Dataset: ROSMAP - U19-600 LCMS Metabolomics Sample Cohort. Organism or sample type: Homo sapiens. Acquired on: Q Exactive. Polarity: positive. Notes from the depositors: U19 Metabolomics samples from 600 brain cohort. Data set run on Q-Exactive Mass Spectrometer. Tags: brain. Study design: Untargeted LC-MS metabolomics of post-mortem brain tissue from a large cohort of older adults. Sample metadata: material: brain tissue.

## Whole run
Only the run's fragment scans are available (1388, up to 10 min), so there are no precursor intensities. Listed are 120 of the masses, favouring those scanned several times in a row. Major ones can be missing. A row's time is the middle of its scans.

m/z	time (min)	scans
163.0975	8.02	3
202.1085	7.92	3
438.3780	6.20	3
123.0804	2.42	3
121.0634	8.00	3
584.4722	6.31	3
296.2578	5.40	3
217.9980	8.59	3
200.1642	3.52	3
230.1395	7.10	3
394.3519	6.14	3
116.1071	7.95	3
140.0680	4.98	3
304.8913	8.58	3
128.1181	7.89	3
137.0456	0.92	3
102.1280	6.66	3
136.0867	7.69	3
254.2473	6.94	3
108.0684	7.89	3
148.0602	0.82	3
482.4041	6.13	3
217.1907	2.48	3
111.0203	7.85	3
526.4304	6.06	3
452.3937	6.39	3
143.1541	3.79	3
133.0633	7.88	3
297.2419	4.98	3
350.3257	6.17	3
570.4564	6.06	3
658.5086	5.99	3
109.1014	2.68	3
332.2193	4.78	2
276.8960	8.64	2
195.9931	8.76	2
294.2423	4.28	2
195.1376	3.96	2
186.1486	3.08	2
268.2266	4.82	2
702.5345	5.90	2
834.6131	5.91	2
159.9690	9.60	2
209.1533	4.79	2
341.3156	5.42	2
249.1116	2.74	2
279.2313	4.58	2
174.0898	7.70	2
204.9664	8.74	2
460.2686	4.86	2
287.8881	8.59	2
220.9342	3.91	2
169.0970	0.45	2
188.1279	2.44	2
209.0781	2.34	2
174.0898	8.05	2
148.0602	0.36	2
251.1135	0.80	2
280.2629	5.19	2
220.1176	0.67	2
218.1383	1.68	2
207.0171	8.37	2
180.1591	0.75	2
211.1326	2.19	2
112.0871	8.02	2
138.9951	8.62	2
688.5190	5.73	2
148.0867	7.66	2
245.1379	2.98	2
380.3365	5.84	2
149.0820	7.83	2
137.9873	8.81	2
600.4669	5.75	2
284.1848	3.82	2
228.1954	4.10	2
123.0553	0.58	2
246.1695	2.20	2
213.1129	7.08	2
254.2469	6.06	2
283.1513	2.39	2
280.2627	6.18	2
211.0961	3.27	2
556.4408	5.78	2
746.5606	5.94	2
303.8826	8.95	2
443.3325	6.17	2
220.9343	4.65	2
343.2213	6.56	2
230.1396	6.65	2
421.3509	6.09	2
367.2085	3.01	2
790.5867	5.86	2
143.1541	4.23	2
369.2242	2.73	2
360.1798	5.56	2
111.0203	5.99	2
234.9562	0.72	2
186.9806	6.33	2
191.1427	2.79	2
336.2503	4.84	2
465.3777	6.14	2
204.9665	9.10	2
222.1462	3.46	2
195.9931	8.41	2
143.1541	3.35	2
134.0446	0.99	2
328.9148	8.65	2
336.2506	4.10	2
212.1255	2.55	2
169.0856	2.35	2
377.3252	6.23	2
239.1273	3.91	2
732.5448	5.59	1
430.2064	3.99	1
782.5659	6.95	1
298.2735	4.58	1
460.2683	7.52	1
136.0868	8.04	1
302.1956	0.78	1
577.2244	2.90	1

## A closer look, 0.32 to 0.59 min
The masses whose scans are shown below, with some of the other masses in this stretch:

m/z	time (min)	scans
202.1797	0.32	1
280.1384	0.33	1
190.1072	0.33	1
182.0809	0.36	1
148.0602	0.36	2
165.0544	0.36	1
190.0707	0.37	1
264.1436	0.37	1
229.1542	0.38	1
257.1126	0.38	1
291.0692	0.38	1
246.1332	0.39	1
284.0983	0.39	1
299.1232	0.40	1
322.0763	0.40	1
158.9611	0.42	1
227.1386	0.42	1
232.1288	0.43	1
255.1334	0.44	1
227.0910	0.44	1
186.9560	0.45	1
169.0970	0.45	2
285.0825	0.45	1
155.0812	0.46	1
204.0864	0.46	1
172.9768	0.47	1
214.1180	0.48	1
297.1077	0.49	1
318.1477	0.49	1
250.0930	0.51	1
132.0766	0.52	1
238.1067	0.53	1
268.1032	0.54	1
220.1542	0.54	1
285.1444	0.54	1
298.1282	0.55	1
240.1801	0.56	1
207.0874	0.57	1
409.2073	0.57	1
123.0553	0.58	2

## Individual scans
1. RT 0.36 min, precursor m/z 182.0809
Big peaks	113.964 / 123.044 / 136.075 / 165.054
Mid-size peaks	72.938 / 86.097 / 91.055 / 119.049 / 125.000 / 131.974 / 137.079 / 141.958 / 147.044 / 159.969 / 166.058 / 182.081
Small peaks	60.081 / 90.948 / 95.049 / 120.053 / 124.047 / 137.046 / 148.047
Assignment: Tyrosine, NC(Cc1ccc(O)cc1)C(=O)O; C9H11NO3, [M+H]+. No standard was run. Likely class: Carboxylic acids and derivatives.
Chance of each structure for C9H11NO3 [M+H]+: Tyrosine, NC(Cc1ccc(O)cc1)C(=O)O (0.93); other (0.07)
Annotated peaks: 182.081 C9H12NO3+ precursor; 165.054 C9H9O3+ loss of NH3; 147.044 C9H7O2+ loss of H2O + NH3; 136.075 C8H10NO+ tyrosine immonium; 123.044 C7H7O2+ loss of C2H5NO; 119.049 C8H7O+ loss of CH5NO2; 91.055 C7H7+ benzyl/tropylium

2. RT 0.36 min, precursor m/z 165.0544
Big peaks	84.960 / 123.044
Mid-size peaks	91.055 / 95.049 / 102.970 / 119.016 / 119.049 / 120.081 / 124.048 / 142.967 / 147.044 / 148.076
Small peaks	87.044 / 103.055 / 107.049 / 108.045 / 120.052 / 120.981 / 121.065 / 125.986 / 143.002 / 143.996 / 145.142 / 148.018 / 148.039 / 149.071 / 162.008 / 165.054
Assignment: Elutes with scan 1, and together they fit one molecule, C9H11NO3, as [M+H]+ there and [M+H-NH3]+ here. That would make the ion C9H9O3+.

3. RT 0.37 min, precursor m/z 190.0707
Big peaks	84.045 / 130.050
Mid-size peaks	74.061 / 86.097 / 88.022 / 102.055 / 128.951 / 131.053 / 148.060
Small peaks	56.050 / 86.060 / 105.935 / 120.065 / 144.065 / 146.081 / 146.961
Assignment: Tentatively N-acetyl-dl-glutamic acid, CC(=O)NC(CCC(=O)O)C(=O)O (C7H11NO5, [M+H]+). Likely class: Carboxylic acids and derivatives.
Chance of each structure for C7H11NO5 [M+H]+: N-acetyl-dl-glutamic acid, CC(=O)NC(CCC(=O)O)C(=O)O (0.61); other (0.39)
Annotated peaks: 148.060 C5H10NO4+ loss of C2H2O; 130.050 C5H8NO3+ loss of C2H4O2; 102.055 C4H8NO2+ loss of C3H4O3; 84.045 C4H6NO+; 74.061 C3H8NO+

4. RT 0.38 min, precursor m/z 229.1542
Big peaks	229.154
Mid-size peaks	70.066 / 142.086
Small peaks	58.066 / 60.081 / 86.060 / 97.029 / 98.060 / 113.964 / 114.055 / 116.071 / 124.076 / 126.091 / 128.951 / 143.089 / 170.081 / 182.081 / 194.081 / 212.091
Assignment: Likely Tmap, CC(C(=O)N1CCCC1C(=O)[O-])[N+](C)(C)C (C11H21N2O3, [M]+).
Chance of each structure for C11H20N2O3 [M]+: Tmap, CC(C(=O)N1CCCC1C(=O)[O-])[N+](C)(C)C (0.79); other (0.21)
Annotated peaks: 229.154 C11H21N2O3+ precursor; 170.081 C8H12NO3+ loss of C3H9N; 142.086 C7H12NO2+ loss of C4H9NO; 124.076 C7H10NO+; 116.071 C5H10NO2+; 114.055 C5H8NO2+; 98.060 C5H8NO+; 97.029 C5H5O2+; 86.060 C4H8NO+; 70.066 C4H8N+ pyrrolinium (proline/pyrrolidine immonium); 60.081 C3H10N+ protonated trimethylamine; 58.066 C3H8N+

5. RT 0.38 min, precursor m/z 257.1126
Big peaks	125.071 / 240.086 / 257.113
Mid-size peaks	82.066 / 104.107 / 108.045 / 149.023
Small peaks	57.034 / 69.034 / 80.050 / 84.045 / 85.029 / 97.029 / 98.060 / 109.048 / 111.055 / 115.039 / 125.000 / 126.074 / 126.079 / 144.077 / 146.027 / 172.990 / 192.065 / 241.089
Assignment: Tentatively 1-(beta-Ribofuranosyl)-1,4-dihydronicotinamide, NC(=O)C1=CN(C2OC(CO)C(O)C2O)C=CC1 (C11H16N2O5, [M+H]+).
Chance of each structure for C11H16N2O5 [M+H]+: 1-(beta-Ribofuranosyl)-1,4-dihydronicotinamide, NC(=O)C1=CN(C2OC(CO)C(O)C2O)C=CC1 (0.53); O=C(NC1OC(CO)C(O)C1O)C1=CN=CCC1 (0.04); other (0.43)
Annotated peaks: 257.113 C11H17N2O5+ precursor; 240.086 C11H14NO5+ loss of NH3; 149.023 C8H5O3+; 125.071 C6H9N2O+; 108.045 C6H6NO+; 104.107 C5H14NO+; 97.029 C5H5O2+; 82.066 C5H8N+

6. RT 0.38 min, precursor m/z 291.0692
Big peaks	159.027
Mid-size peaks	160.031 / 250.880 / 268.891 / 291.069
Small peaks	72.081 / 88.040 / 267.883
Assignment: Tentatively Inosine, O=c1nc[nH]c2c1ncn2C1OC(CO)C(O)C1O (C10H12N4O5, [M+Na]+). Likely class: Purine nucleosides.
Chance of each structure for C10H12N4O5 [M+Na]+: Inosine, O=c1nc[nH]c2c1ncn2C1OC(CO)C(O)C1O (0.58); O=C1N=CN=C2C1C=NN2C1OC(CO)C(O)C1O (0.04); other (0.38)
Annotated peaks: 291.069 C10H12N4NaO5+ precursor; 159.027 C5H4N4NaO+

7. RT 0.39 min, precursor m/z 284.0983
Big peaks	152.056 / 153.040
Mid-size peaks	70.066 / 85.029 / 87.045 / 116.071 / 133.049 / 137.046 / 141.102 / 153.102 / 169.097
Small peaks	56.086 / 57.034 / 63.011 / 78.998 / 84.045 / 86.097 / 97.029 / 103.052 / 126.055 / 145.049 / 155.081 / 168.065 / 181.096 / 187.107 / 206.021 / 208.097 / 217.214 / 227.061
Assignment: Tentatively Guanosine, Nc1nc2c(ncn2C2OC(CO)C(O)C2O)c(=O)[nH]1 (C10H13N5O5, [M+H]+). Likely class: Purine nucleosides.
Chance of each structure for C10H13N5O5 [M+H]+: Guanosine, Nc1nc2c(ncn2C2OC(CO)C(O)C2O)c(=O)[nH]1 (0.64); other (0.36)
Annotated peaks: 169.097 C8H13N2O2+; 168.065 C8H10NO3+; 153.102 C8H13N2O+; 153.040 C5H5N4O2+; 152.056 C5H6N5O+; 141.102 C7H13N2O+; 133.049 C5H9O4+; 116.071 C5H10NO2+; 97.029 C5H5O2+; 87.045 C4H7O2+; 85.029 C4H5O2+; 70.066 C4H8N+

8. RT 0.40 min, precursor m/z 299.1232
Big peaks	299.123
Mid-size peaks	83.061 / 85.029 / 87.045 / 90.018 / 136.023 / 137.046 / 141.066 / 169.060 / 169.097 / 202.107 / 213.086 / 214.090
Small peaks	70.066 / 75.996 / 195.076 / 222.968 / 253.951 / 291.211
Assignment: Tentative composition C13H19N2O6+. Another ion of the same compound would help confirm this.
Annotated peaks: 299.123 C13H19N2O6+ precursor; 213.086 C9H13N2O4+ loss of C4H6O2; 202.107 C9H16NO4+ loss of C4H3NO2; 195.076 C9H11N2O3+; 169.097 C8H13N2O2+; 169.060 C7H9N2O3+; 141.066 C6H9N2O2+; 90.018 C2H4NO3+; 87.045 C4H7O2+; 85.029 C4H5O2+; 83.061 C4H7N2+; 70.066 C4H8N+

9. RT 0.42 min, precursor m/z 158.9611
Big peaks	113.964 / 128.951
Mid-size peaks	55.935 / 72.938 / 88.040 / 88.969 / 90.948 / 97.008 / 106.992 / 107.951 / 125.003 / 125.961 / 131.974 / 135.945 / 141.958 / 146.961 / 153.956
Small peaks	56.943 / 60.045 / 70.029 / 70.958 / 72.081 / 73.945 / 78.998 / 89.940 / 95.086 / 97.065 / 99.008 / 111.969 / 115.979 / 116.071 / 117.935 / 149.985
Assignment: Likely inorganic or metal-containing ion.

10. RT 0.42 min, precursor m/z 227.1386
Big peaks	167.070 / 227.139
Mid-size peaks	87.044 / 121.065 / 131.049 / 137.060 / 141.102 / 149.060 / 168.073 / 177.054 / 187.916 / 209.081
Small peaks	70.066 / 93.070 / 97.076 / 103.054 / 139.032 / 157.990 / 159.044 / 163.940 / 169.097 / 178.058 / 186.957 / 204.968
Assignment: Tentative composition C11H19N2O3+.
Annotated peaks: 227.139 C11H19N2O3+ precursor; 167.070 C9H11O3+ loss of C2H8N2; 149.060 C9H9O2+; 141.102 C7H13N2O+ loss of C4H6O2; 137.060 C8H9O2+ loss of C3H10N2O; 131.049 C9H7O+; 121.065 C8H9O+; 87.044 C4H7O2+

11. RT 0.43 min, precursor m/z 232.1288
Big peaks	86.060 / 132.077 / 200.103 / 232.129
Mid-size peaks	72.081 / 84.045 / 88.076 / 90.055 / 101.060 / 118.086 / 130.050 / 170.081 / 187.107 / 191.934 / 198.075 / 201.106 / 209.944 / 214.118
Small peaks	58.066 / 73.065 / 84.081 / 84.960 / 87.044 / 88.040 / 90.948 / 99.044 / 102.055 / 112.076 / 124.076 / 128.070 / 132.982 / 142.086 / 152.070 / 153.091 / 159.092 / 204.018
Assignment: The ion is C9H18N3O4+.
Annotated peaks: 232.129 C9H18N3O4+ precursor; 200.103 C8H14N3O3+ loss of CH4O; 187.107 C8H15N2O3+ loss of CH3NO; 170.081 C8H12NO3+ loss of CH6N2O; 152.070 C8H10NO2+; 132.077 C4H10N3O2+; 130.050 C5H8NO3+; 128.070 C6H10NO2+; 118.086 C5H12NO2+; 102.055 C4H8NO2+; 101.060 C5H9O2+; 90.055 C3H8NO2+; 88.076 C4H10NO+; 88.040 C3H6NO2+; 87.044 C4H7O2+; 86.060 C4H8NO+; 84.045 C4H6NO+; 72.081 C4H10N+; 58.066 C3H8N+

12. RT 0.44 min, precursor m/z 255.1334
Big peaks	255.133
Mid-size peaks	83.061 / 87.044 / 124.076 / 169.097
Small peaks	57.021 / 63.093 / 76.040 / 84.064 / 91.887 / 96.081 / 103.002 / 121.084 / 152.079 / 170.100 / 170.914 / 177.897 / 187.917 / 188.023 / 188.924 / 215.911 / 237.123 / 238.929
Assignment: Tentative composition C12H19N2O4+. This scan alone may not settle the call.
Annotated peaks: 255.133 C12H19N2O4+ precursor; 237.123 C12H17N2O3+ loss of H2O; 169.097 C8H13N2O2+ loss of C4H6O2; 124.076 C7H10NO+; 87.044 C4H7O2+; 83.061 C4H7N2+

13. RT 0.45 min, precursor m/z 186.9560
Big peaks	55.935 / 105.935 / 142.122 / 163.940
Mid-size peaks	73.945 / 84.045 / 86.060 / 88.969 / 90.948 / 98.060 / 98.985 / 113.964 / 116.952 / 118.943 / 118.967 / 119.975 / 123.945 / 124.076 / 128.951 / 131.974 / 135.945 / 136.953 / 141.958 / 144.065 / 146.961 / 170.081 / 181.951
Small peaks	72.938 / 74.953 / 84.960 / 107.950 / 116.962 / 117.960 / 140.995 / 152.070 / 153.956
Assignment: Likely inorganic or metal-containing ion.

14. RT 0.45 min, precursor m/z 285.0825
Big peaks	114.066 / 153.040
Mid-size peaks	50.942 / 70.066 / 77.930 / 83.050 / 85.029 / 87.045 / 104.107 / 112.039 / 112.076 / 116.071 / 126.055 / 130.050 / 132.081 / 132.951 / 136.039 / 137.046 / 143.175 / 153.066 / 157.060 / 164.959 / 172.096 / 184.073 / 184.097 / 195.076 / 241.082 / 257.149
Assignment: Ion C10H13N4O6+, likely [M+H]+ of C10H12N4O6; structure open.
Annotated peaks: 195.076 C9H11N2O3+ loss of CH2N2O3; 184.097 C7H12N4O2+•; 157.060 C6H9N2O3+; 153.066 C7H9N2O2+; 153.040 C5H5N4O2+; 137.046 C5H5N4O+; 136.039 C7H6NO2+; 132.081 C9H10N+; 130.050 C5H8NO3+; 126.055 C6H8NO2+; 116.071 C5H10NO2+; 114.066 C4H8N3O+; 112.076 C6H10NO+; 112.039 C5H6NO2+; 87.045 C4H7O2+; 85.029 C4H5O2+; 83.050 C5H7O+; 70.066 C4H8N+

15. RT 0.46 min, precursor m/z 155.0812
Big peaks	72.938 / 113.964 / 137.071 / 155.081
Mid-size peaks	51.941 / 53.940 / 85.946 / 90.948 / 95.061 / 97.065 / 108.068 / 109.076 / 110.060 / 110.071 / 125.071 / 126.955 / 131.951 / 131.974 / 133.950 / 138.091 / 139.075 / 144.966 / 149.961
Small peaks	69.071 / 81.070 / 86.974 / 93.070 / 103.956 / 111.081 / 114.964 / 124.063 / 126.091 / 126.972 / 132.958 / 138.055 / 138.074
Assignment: Ion C7H11N2O2+, likely [M+H]+ of C7H10N2O2; structure open. Much of the strong signal is not assigned to this ion.

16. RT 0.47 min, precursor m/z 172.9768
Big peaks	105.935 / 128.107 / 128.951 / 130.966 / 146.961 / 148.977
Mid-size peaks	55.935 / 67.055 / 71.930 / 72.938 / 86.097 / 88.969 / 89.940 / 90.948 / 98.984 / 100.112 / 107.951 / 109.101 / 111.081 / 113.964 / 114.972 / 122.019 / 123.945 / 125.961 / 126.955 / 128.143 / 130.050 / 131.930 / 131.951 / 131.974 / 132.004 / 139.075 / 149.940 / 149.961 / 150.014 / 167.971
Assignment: Likely inorganic or metal-containing ion.

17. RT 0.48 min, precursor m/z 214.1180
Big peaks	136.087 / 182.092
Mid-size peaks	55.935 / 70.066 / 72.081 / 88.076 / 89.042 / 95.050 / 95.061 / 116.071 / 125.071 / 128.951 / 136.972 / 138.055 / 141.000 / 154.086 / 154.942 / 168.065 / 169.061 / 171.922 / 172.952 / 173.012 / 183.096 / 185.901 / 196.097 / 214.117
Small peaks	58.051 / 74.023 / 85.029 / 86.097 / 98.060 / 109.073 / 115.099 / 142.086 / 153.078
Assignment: Ion C9H16N3O3+, likely [M+H]+ of C9H15N3O3; structure open.
Annotated peaks: 214.117 C9H16N3O3+ precursor; 182.092 C8H12N3O2+ loss of CH4O; 169.061 C7H9N2O3+ loss of C2H7N; 168.065 C8H10NO3+ loss of CH6N2; 154.086 C8H12NO2+ loss of CH4N2O; 142.086 C7H12NO2+ loss of C2H4N2O; 138.055 C7H8NO2+ loss of C2H8N2O; 136.087 C7H10N3+ loss of C2H6O3; 125.071 C6H9N2O+ loss of C3H7NO2; 116.071 C5H10NO2+ loss of C4H6N2O; 98.060 C5H8NO+; 95.061 C5H7N2+; 95.050 C6H7O+; 88.076 C4H10NO+; 86.097 C5H12N+; 85.029 C4H5O2+; 74.023 C2H4NO2+; 72.081 C4H10N+; 70.066 C4H8N+

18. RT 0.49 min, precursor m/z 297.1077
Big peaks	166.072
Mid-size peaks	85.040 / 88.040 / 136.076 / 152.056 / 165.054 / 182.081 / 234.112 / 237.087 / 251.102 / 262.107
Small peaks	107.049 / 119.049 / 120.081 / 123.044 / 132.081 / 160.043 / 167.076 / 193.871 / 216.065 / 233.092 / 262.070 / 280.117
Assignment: Tentatively Aspartyltyrosine, NC(CC(=O)O)C(=O)NC(Cc1ccc(O)cc1)C(=O)O or a related isomer (C13H16N2O6, [M+H]+). Likely class: Carboxylic acids and derivatives.
Annotated peaks: 251.102 C12H15N2O4+ loss of CH2O2; 237.087 C11H13N2O4+ loss of C2H4O2; 216.065 C12H10NO3+; 182.081 C9H12NO3+; 166.072 C5H12NO5+; 165.054 C9H9O3+; 152.056 C4H10NO5+; 136.076 C8H10NO+; 88.040 C3H6NO2+; 85.040 C3H5N2O+

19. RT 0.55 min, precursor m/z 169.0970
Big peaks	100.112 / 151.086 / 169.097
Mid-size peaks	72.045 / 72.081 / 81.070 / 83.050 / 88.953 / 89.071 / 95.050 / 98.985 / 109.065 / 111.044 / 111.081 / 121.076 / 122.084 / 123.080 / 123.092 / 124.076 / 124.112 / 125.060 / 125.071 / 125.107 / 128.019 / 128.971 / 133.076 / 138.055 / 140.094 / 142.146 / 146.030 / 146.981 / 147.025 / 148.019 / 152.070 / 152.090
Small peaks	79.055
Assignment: The ion is C8H13N2O2+.
Annotated peaks: 169.097 C8H13N2O2+ precursor; 152.070 C8H10NO2+ loss of NH3; 151.086 C8H11N2O+ loss of H2O; 138.055 C7H8NO2+ loss of CH5N; 133.076 C8H9N2+ loss of 2 H2O; 125.107 C7H13N2+ loss of CO2; 125.071 C6H9N2O+ loss of C2H4O; 125.060 C7H9O2+ loss of CH4N2; 124.076 C7H10NO+ loss of CH3NO; 123.092 C7H11N2+ loss of CH2O2; 121.076 C7H9N2+ loss of CH4O2; 111.081 C7H11O+ loss of CH2N2O; 111.044 C6H7O2+ loss of C2H6N2; 109.065 C7H9O+ loss of CH4N2O; 95.050 C6H7O+ loss of C2H6N2O; 89.071 C3H9N2O+ loss of C5H4O; 83.050 C5H7O+ loss of C3H6N2O; 81.070 C6H9+ loss of C2H4N2O2; 79.055 C6H7+ loss of C2H6N2O2; 72.081 C4H10N+ loss of C4H3NO2; 72.045 C3H6NO+ loss of C5H7NO

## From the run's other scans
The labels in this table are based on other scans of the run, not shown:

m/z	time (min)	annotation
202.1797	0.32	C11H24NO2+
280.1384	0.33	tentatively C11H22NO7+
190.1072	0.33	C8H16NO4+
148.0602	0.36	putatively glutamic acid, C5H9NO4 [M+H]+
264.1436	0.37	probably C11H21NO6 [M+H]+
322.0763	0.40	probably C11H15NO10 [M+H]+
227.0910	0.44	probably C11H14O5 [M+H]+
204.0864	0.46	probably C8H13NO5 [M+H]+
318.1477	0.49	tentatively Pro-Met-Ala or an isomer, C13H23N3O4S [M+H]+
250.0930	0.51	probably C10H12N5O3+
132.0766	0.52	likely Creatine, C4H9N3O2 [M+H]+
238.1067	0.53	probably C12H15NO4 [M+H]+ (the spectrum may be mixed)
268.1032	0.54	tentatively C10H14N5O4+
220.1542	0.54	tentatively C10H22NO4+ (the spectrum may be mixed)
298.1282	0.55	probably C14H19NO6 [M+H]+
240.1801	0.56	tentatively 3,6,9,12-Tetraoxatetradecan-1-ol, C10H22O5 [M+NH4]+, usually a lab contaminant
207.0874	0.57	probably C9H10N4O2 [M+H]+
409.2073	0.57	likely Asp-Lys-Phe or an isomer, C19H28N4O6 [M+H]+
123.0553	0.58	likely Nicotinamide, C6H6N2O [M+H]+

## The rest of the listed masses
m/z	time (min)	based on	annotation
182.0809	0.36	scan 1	Tyrosine, C9H11NO3 [M+H]+
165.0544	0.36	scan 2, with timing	probably [M+H-NH3]+ of the molecule that gives 182.0809 (Tyrosine)
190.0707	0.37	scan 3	tentatively N-acetyl-dl-glutamic acid, C7H11NO5 [M+H]+
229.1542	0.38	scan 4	likely Tmap, C11H21N2O3 [M]+
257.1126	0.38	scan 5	tentatively 1-(beta-Ribofuranosyl)-1,4-dihydronicotinamide, C11H16N2O5 [M+H]+
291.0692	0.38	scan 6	tentatively Inosine, C10H12N4O5 [M+Na]+
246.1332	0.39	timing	probably [M+H-H2O]+ of the molecule that gives 264.1436 (C11H21NO6)
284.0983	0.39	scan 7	tentatively Guanosine, C10H13N5O5 [M+H]+
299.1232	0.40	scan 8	tentatively C13H19N2O6+
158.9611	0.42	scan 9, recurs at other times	probably an inorganic or metal-containing ion (perhaps background, or a peak's tail)
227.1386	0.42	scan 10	tentatively C11H19N2O3+
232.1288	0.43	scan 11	C9H18N3O4+
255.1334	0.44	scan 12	tentatively C12H19N2O4+
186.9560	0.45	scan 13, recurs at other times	probably an inorganic or metal-containing ion (perhaps background, or a peak's tail)
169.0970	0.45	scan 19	C8H13N2O2+
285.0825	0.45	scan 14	probably C10H12N4O6 [M+H]+
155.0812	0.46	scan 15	probably C7H10N2O2 [M+H]+ (the spectrum may be mixed)
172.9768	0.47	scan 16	probably an inorganic or metal-containing ion
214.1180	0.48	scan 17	probably C9H15N3O3 [M+H]+
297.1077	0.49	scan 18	tentatively Aspartyltyrosine or an isomer, C13H16N2O6 [M+H]+
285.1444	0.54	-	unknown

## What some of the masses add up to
- At 0.36 min, 2 masses probably come from one molecule, Tyrosine (C9H11NO3): 182.0809 [M+H]+ and 165.0544 [M+H-NH3]+.
- At 0.37 min, 2 masses probably come from one molecule, C11H21NO6: 264.1436 [M+H]+ and 246.1332 [M+H-H2O]+.